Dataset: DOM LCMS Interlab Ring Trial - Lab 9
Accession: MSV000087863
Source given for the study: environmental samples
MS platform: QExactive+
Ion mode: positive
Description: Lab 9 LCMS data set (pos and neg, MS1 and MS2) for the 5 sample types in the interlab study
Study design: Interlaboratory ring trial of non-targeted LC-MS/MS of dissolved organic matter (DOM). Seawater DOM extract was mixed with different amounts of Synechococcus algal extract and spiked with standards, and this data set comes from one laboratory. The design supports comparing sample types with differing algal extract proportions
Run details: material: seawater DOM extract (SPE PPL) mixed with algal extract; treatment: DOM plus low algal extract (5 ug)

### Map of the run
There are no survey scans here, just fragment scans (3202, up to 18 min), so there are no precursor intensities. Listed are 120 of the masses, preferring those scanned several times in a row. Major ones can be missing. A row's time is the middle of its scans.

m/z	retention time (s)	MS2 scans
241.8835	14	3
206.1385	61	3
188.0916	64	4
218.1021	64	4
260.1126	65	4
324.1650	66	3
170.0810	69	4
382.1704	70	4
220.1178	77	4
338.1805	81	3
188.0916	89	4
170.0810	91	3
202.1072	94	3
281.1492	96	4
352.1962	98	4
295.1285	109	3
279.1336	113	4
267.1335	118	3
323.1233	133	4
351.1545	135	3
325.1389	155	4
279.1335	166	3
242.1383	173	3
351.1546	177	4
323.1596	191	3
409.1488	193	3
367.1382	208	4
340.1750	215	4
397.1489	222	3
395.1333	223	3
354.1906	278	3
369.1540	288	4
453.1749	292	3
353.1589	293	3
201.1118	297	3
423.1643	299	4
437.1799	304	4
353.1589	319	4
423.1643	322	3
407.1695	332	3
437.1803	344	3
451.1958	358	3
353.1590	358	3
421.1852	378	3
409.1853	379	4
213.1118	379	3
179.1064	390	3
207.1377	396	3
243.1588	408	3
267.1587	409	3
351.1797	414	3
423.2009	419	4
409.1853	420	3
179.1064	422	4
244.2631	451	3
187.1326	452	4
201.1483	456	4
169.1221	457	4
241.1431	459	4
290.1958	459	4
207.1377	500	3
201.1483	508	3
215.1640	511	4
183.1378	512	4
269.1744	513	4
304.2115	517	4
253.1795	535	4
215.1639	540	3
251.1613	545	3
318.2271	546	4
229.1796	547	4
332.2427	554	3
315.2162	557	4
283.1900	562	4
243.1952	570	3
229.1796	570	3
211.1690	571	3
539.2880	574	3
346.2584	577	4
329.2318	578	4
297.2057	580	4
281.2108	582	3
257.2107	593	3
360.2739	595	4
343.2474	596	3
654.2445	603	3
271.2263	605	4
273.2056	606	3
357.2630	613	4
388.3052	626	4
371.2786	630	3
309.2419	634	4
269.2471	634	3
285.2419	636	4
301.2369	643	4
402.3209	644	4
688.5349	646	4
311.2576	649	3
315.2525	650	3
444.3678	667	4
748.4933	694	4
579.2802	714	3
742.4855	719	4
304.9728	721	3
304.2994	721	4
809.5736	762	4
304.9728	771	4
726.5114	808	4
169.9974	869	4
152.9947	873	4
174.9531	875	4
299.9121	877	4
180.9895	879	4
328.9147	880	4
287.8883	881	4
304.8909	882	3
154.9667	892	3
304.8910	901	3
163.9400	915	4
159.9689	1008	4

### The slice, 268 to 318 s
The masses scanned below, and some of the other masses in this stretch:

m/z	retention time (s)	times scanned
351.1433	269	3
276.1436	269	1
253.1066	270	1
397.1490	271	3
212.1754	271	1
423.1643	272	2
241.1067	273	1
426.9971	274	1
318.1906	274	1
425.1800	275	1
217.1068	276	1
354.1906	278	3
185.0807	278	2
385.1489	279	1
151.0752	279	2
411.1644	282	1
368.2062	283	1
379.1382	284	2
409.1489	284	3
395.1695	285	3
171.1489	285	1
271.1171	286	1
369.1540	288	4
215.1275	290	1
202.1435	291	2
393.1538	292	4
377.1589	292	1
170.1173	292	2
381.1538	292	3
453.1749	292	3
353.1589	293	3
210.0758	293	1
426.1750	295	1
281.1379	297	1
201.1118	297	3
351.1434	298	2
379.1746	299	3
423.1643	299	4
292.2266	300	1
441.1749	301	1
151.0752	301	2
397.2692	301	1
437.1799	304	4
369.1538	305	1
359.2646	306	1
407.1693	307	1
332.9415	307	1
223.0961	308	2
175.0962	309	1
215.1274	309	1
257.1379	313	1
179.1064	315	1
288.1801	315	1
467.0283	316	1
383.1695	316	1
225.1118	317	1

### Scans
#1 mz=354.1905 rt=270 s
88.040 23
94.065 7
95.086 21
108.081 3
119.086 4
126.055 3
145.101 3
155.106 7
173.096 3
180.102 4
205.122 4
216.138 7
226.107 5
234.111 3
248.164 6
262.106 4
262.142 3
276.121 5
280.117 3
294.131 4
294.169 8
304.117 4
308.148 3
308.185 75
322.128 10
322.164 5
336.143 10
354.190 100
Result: Peaks explained: 95.086 C7H11+, 88.040 C3H6NO2+. Ion C18H28NO6+, likely [M+H]+ of C18H27NO6; structure open.

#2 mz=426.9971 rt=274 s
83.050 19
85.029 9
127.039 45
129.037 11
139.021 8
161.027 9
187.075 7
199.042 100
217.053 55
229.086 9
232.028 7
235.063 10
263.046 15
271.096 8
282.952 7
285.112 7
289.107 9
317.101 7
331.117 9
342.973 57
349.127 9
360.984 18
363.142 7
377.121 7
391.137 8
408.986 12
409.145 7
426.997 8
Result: Fragments with one fitting formula: 127.039 C6H7O3+, 85.029 C4H5O2+, 83.050 C5H7O+.

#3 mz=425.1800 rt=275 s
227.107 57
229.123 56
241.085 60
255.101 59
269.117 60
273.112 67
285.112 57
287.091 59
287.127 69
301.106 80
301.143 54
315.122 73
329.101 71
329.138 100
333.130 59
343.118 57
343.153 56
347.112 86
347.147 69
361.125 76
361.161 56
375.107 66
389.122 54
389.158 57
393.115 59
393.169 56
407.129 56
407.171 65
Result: Assigned ions: 407.171 C21H27O8+, 273.112 C16H17O4+, 227.107 C15H15O2+. Ion C21H29O9+, likely [M+H]+ of C21H28O9; structure open.

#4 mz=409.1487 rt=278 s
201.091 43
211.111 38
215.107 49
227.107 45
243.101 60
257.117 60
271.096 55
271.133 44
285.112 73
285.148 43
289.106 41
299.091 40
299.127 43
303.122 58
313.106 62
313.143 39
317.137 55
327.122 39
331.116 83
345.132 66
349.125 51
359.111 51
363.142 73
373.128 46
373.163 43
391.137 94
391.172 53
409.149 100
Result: Ion formula C20H25O9+; adduct and structure open. A better scan would help confirm this.

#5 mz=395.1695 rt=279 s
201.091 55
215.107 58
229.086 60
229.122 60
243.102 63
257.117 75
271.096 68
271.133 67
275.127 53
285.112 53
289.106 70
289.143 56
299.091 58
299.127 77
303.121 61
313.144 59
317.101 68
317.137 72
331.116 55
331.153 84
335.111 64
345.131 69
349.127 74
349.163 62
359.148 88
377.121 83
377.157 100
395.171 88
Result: Assigned ions: 271.133 C17H19O3+, 257.117 C16H17O3+. Ion C20H27O8+, likely [M+H]+ of C20H26O8; structure open.

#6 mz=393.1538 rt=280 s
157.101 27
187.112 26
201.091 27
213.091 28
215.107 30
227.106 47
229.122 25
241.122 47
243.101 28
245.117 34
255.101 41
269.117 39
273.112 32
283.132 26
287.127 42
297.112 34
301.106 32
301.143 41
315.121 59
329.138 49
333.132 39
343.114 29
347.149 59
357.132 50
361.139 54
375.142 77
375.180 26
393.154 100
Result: Assigned ions: 269.117 C17H17O3+, 255.101 C16H15O3+, 241.122 C16H17O2+, 227.106 C15H15O2+. Ion C20H25O8+, likely [M+H]+ of C20H24O8; structure open.

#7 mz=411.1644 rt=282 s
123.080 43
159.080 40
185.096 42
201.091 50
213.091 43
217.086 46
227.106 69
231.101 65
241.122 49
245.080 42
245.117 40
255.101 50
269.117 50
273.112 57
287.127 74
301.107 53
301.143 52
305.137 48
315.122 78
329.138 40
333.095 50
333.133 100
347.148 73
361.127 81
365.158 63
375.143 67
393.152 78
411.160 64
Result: Assigned ions: 301.107 C17H17O5+, 273.112 C16H17O4+, 241.122 C16H17O2+, 231.101 C14H15O3+, 227.106 C15H15O2+, 201.091 C13H13O2+. Ion C20H27O9+, likely [M+H]+ of C20H26O9; structure open.

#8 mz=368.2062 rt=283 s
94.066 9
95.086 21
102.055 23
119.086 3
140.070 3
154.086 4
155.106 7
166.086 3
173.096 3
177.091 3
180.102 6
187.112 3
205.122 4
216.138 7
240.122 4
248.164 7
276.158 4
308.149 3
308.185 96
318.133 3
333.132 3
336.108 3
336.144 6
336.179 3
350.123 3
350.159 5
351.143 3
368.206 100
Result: Ion C19H30NO6+, likely [M+H]+ of C19H29NO6; structure open.

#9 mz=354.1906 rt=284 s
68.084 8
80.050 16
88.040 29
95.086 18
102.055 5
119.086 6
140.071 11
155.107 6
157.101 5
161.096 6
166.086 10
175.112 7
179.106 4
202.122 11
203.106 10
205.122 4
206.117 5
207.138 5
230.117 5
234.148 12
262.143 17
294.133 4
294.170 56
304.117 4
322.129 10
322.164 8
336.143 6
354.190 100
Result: Assigned ions: 234.148 C14H20NO2+, 202.122 C13H16NO+, 140.071 C7H10NO2+, 95.086 C7H11+, 88.040 C3H6NO2+, 80.050 C5H6N+. Ion C18H28NO6+, likely [M+H]+ of C18H27NO6; structure open.
Chance of each structure for C18H27NO6 [M+H]+:
COC(=O)CC1C(C(C)=CC=CC(C)C(=O)OC)CNC1C(=O)OC (in silico) (14%)
something else (86%)

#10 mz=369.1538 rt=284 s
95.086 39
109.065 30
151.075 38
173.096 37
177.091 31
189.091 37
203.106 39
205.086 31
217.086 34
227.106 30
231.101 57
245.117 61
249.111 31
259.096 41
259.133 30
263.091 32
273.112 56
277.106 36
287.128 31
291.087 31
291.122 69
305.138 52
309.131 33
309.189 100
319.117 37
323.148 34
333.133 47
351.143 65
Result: Ion C18H25O8+, likely [M+H]+ of C18H24O8; structure open.

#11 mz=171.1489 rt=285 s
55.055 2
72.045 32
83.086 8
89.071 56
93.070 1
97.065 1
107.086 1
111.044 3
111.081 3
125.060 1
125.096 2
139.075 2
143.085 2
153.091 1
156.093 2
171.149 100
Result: Assigned ions: 111.081 C7H11O+, 89.071 C3H9N2O+, 83.086 C6H11+, 72.045 C3H6NO+, 55.055 C4H7+. Tentatively 3-Cyclohexyl-1,1-dimethylurea, CN(C)C(=O)NC1CCCCC1 or a related isomer (C9H18N2O, [M+H]+).
Chance of each structure for C9H18N2O [M+H]+:
3-Cyclohexyl-1,1-dimethylurea, CN(C)C(=O)NC1CCCCC1 (33%)
something else (67%)

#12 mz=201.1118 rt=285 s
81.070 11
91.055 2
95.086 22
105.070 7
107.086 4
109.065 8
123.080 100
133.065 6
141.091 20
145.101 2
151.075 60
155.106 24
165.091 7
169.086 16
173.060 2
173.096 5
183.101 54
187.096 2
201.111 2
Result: Ion C10H17O4+, likely [M+H]+ of C10H16O4; structure open.

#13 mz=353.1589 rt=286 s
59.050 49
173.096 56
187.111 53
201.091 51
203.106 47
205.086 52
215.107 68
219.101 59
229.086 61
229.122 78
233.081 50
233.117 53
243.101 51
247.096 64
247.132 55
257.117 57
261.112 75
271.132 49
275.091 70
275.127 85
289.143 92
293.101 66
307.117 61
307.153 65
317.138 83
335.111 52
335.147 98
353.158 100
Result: Ion C18H25O7+, likely [M+H]+ of C18H24O7; structure open.

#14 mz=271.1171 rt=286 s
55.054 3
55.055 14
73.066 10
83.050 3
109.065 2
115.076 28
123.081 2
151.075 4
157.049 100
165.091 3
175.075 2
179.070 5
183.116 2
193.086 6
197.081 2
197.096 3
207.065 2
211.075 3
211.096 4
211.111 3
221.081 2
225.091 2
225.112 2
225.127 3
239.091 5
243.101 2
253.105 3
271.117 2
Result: Ion C13H19O6+, likely [M+H]+ of C13H18O6; structure open.

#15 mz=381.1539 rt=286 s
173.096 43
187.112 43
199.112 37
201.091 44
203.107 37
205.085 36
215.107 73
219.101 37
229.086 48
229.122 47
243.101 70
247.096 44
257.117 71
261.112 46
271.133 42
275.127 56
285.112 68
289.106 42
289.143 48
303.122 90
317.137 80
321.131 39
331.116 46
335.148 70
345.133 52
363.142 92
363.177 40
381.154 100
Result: Ion C19H25O8+, likely [M+H]+ of C19H24O8; structure open.

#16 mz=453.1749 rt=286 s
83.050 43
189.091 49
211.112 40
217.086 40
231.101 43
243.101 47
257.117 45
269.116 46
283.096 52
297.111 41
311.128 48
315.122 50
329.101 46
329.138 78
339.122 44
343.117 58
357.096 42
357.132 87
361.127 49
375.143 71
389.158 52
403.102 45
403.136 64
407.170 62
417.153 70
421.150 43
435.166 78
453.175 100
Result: Ion C22H29O10+, likely [M+H]+ of C22H28O10; structure open.

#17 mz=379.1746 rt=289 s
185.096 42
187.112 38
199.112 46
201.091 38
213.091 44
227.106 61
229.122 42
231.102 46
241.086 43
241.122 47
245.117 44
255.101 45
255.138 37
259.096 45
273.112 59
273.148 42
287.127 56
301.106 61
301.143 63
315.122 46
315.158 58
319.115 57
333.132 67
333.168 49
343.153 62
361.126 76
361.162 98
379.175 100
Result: Ion C20H27O7+, likely [M+H]+ of C20H26O7; structure open.

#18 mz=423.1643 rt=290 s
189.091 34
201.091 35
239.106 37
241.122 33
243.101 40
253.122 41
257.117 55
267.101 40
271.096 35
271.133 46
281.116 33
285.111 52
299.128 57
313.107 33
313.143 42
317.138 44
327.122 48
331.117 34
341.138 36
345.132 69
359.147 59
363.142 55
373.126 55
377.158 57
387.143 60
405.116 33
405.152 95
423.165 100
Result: Peaks explained: 299.128 C18H19O4+, 271.133 C17H19O3+, 243.101 C15H15O3+, 239.106 C16H15O2+, 201.091 C13H13O2+, 189.091 C12H13O2+. Ion C21H27O9+, likely [M+H]+ of C21H26O9; structure open.

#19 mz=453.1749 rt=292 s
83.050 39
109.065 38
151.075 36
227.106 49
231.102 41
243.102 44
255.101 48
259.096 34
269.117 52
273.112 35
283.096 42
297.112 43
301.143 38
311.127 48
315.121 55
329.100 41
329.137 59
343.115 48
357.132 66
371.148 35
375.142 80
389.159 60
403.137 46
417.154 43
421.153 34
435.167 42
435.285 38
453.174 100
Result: Best ion formula, uncertain: C22H29O10+.

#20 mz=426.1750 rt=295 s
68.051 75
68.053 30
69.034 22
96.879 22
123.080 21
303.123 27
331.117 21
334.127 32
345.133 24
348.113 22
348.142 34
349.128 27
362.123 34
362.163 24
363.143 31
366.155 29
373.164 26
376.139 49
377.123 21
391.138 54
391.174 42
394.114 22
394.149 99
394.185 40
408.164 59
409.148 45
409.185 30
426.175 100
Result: Best ion formula, uncertain: C20H28NO9+.

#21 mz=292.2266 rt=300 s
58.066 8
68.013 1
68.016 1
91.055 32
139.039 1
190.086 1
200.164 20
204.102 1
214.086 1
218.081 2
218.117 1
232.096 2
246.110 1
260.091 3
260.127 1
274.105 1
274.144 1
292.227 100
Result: Ranked ion formulas (unconfirmed): C18H30NO2+ 0.10. Fragments with one fitting formula: 91.055 C7H7+. Often a marker: 91.055 (benzyl or tropylium); isomers are possible.

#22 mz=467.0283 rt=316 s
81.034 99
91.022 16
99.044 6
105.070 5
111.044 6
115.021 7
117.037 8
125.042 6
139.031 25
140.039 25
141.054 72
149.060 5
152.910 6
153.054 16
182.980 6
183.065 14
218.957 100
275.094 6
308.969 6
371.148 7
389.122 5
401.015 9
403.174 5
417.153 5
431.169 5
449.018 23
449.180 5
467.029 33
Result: Fragments with one fitting formula: 141.054 C7H9O3+, 111.044 C6H7O2+, 105.070 C8H9+, 99.044 C5H7O2+, 81.034 C5H5O+.

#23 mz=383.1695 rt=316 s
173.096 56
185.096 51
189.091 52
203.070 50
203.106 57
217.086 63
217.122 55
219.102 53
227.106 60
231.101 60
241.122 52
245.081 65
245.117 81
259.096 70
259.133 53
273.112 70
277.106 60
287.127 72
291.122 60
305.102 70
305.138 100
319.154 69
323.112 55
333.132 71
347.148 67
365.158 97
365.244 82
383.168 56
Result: Ion C19H27O8+, likely [M+H]+ of C19H26O8; structure open.

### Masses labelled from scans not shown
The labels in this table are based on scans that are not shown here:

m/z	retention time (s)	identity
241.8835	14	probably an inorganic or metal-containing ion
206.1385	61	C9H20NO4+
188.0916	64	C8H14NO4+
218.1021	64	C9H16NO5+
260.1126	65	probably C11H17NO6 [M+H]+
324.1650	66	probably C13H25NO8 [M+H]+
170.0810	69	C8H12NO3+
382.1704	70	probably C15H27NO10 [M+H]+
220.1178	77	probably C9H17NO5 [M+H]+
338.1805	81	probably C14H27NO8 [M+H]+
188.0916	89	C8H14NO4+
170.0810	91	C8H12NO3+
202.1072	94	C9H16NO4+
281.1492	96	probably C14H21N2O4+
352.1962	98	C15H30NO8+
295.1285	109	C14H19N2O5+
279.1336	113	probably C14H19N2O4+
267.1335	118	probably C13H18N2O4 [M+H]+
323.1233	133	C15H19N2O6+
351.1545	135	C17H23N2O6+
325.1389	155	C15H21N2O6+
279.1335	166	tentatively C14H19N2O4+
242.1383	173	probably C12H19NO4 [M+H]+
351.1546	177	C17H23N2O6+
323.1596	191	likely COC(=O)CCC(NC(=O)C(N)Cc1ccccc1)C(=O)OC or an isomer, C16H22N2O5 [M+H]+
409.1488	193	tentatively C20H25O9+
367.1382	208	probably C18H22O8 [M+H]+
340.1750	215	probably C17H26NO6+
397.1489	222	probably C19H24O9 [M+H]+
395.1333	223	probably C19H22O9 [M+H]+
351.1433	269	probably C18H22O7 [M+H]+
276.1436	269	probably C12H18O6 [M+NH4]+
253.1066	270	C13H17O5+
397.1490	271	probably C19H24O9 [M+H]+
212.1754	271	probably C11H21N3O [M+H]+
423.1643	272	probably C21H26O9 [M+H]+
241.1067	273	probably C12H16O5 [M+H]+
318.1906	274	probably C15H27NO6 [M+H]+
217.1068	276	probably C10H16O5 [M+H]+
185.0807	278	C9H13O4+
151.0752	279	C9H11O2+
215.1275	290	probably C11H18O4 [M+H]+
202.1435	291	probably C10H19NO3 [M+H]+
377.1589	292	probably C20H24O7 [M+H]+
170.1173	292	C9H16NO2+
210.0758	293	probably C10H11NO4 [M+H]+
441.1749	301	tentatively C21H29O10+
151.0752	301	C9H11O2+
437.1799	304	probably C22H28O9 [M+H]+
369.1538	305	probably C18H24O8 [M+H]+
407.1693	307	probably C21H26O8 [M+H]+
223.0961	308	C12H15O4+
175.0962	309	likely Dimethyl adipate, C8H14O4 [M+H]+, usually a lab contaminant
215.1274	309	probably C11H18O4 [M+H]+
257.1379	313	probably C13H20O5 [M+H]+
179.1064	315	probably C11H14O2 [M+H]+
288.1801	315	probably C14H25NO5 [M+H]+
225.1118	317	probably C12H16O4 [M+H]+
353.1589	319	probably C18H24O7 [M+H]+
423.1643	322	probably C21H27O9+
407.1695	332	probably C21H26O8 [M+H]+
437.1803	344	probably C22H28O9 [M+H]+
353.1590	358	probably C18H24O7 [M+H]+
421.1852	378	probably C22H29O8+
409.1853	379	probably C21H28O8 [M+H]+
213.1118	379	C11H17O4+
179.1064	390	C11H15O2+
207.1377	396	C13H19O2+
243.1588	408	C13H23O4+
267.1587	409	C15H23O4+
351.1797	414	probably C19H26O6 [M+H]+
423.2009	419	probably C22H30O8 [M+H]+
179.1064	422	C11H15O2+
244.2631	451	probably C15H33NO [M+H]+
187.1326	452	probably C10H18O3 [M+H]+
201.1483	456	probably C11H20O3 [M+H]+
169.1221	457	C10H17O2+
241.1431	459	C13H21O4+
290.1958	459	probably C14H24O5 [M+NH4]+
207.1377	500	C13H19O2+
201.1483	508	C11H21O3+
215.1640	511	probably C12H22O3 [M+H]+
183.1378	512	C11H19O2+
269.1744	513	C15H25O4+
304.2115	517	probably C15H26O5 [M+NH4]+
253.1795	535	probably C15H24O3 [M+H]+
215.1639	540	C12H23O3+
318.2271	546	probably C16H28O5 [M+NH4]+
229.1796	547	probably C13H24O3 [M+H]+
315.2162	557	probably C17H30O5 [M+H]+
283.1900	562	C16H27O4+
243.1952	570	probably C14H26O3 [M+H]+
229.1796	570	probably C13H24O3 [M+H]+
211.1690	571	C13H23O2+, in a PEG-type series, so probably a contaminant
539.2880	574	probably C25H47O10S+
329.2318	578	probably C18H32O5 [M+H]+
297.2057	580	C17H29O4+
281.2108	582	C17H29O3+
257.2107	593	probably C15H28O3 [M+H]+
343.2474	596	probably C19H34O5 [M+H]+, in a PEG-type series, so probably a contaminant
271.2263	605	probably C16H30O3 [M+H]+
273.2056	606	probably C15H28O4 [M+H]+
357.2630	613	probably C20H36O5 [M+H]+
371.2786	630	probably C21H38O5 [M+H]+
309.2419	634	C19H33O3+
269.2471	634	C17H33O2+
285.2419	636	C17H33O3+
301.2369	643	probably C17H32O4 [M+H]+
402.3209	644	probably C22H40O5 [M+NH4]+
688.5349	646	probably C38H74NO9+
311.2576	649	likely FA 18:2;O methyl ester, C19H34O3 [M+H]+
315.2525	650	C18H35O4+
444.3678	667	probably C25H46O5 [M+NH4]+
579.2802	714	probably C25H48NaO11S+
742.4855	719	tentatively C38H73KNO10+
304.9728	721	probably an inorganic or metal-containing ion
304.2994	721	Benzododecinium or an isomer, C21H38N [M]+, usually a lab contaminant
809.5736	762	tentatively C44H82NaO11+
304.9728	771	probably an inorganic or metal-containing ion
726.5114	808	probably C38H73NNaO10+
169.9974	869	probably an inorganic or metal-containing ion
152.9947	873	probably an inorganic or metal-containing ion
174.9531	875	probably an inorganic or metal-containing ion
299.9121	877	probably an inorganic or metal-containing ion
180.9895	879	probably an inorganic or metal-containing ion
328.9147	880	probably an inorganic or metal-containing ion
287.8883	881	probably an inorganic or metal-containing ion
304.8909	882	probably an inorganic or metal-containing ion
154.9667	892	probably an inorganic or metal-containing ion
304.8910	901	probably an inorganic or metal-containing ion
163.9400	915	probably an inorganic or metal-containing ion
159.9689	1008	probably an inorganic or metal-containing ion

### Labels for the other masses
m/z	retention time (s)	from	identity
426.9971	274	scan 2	unknown
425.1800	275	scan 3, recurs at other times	probably C21H28O9 [M+H]+ (perhaps background, or a peak's tail)
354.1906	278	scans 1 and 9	probably C18H27NO6 [M+H]+
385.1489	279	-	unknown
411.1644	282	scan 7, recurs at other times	probably C20H26O9 [M+H]+ (perhaps background, or a peak's tail)
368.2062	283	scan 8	probably C19H29NO6 [M+H]+
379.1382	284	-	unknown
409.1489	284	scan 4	probably C20H25O9+
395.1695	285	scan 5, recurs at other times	probably C20H26O8 [M+H]+ (perhaps background, or a peak's tail)
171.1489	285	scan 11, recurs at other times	tentatively 3-Cyclohexyl-1,1-dimethylurea or an isomer, C9H18N2O [M+H]+ (perhaps background, or a peak's tail)
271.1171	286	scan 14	probably C13H18O6 [M+H]+
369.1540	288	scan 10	probably C18H24O8 [M+H]+
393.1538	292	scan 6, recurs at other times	probably C20H24O8 [M+H]+ (perhaps background, or a peak's tail)
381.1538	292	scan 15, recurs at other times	probably C19H24O8 [M+H]+ (perhaps background, or a peak's tail)
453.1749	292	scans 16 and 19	probably C22H28O10 [M+H]+
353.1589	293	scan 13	probably C18H24O7 [M+H]+
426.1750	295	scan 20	tentatively C20H28NO9+
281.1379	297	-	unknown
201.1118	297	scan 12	probably C10H16O4 [M+H]+
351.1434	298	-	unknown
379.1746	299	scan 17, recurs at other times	probably C20H26O7 [M+H]+ (perhaps background, or a peak's tail)
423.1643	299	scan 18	probably C21H26O9 [M+H]+
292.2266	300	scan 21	unknown
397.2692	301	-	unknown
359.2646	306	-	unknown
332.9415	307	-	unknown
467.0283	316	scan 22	unknown
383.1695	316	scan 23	probably C19H26O8 [M+H]+
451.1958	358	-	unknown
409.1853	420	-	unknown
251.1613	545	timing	probably [M+Na]+ of the molecule that gives 229.1796 (C13H24O3)
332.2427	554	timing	probably [M+NH4]+ of the molecule that gives 315.2162 (C17H30O5)
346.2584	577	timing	probably [M+NH4]+ of the molecule that gives 329.2318 (C18H32O5)
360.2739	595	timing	probably [M+NH4]+ of the molecule that gives 343.2474 (C19H34O5), in a PEG-type series, so probably a contaminant
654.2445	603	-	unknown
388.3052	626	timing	probably [M+NH4]+ of the molecule that gives 371.2786 (C21H38O5)
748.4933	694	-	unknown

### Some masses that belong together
- At 547 s, 2 masses probably come from one molecule, C13H24O3: 229.1796 [M+H]+ and 251.1613 [M+Na]+.
- At 557 s, 2 masses probably come from one molecule, C17H30O5: 315.2162 [M+H]+ and 332.2427 [M+NH4]+.
- At 578 s, 2 masses probably come from one molecule, C18H32O5: 329.2318 [M+H]+ and 346.2584 [M+NH4]+.
- At 596 s, 2 masses probably come from one molecule, C19H34O5, in a PEG-type series, so probably a contaminant: 343.2474 [M+H]+ and 360.2739 [M+NH4]+.
- At 630 s, 2 masses probably come from one molecule, C21H38O5: 371.2786 [M+H]+ and 388.3052 [M+NH4]+.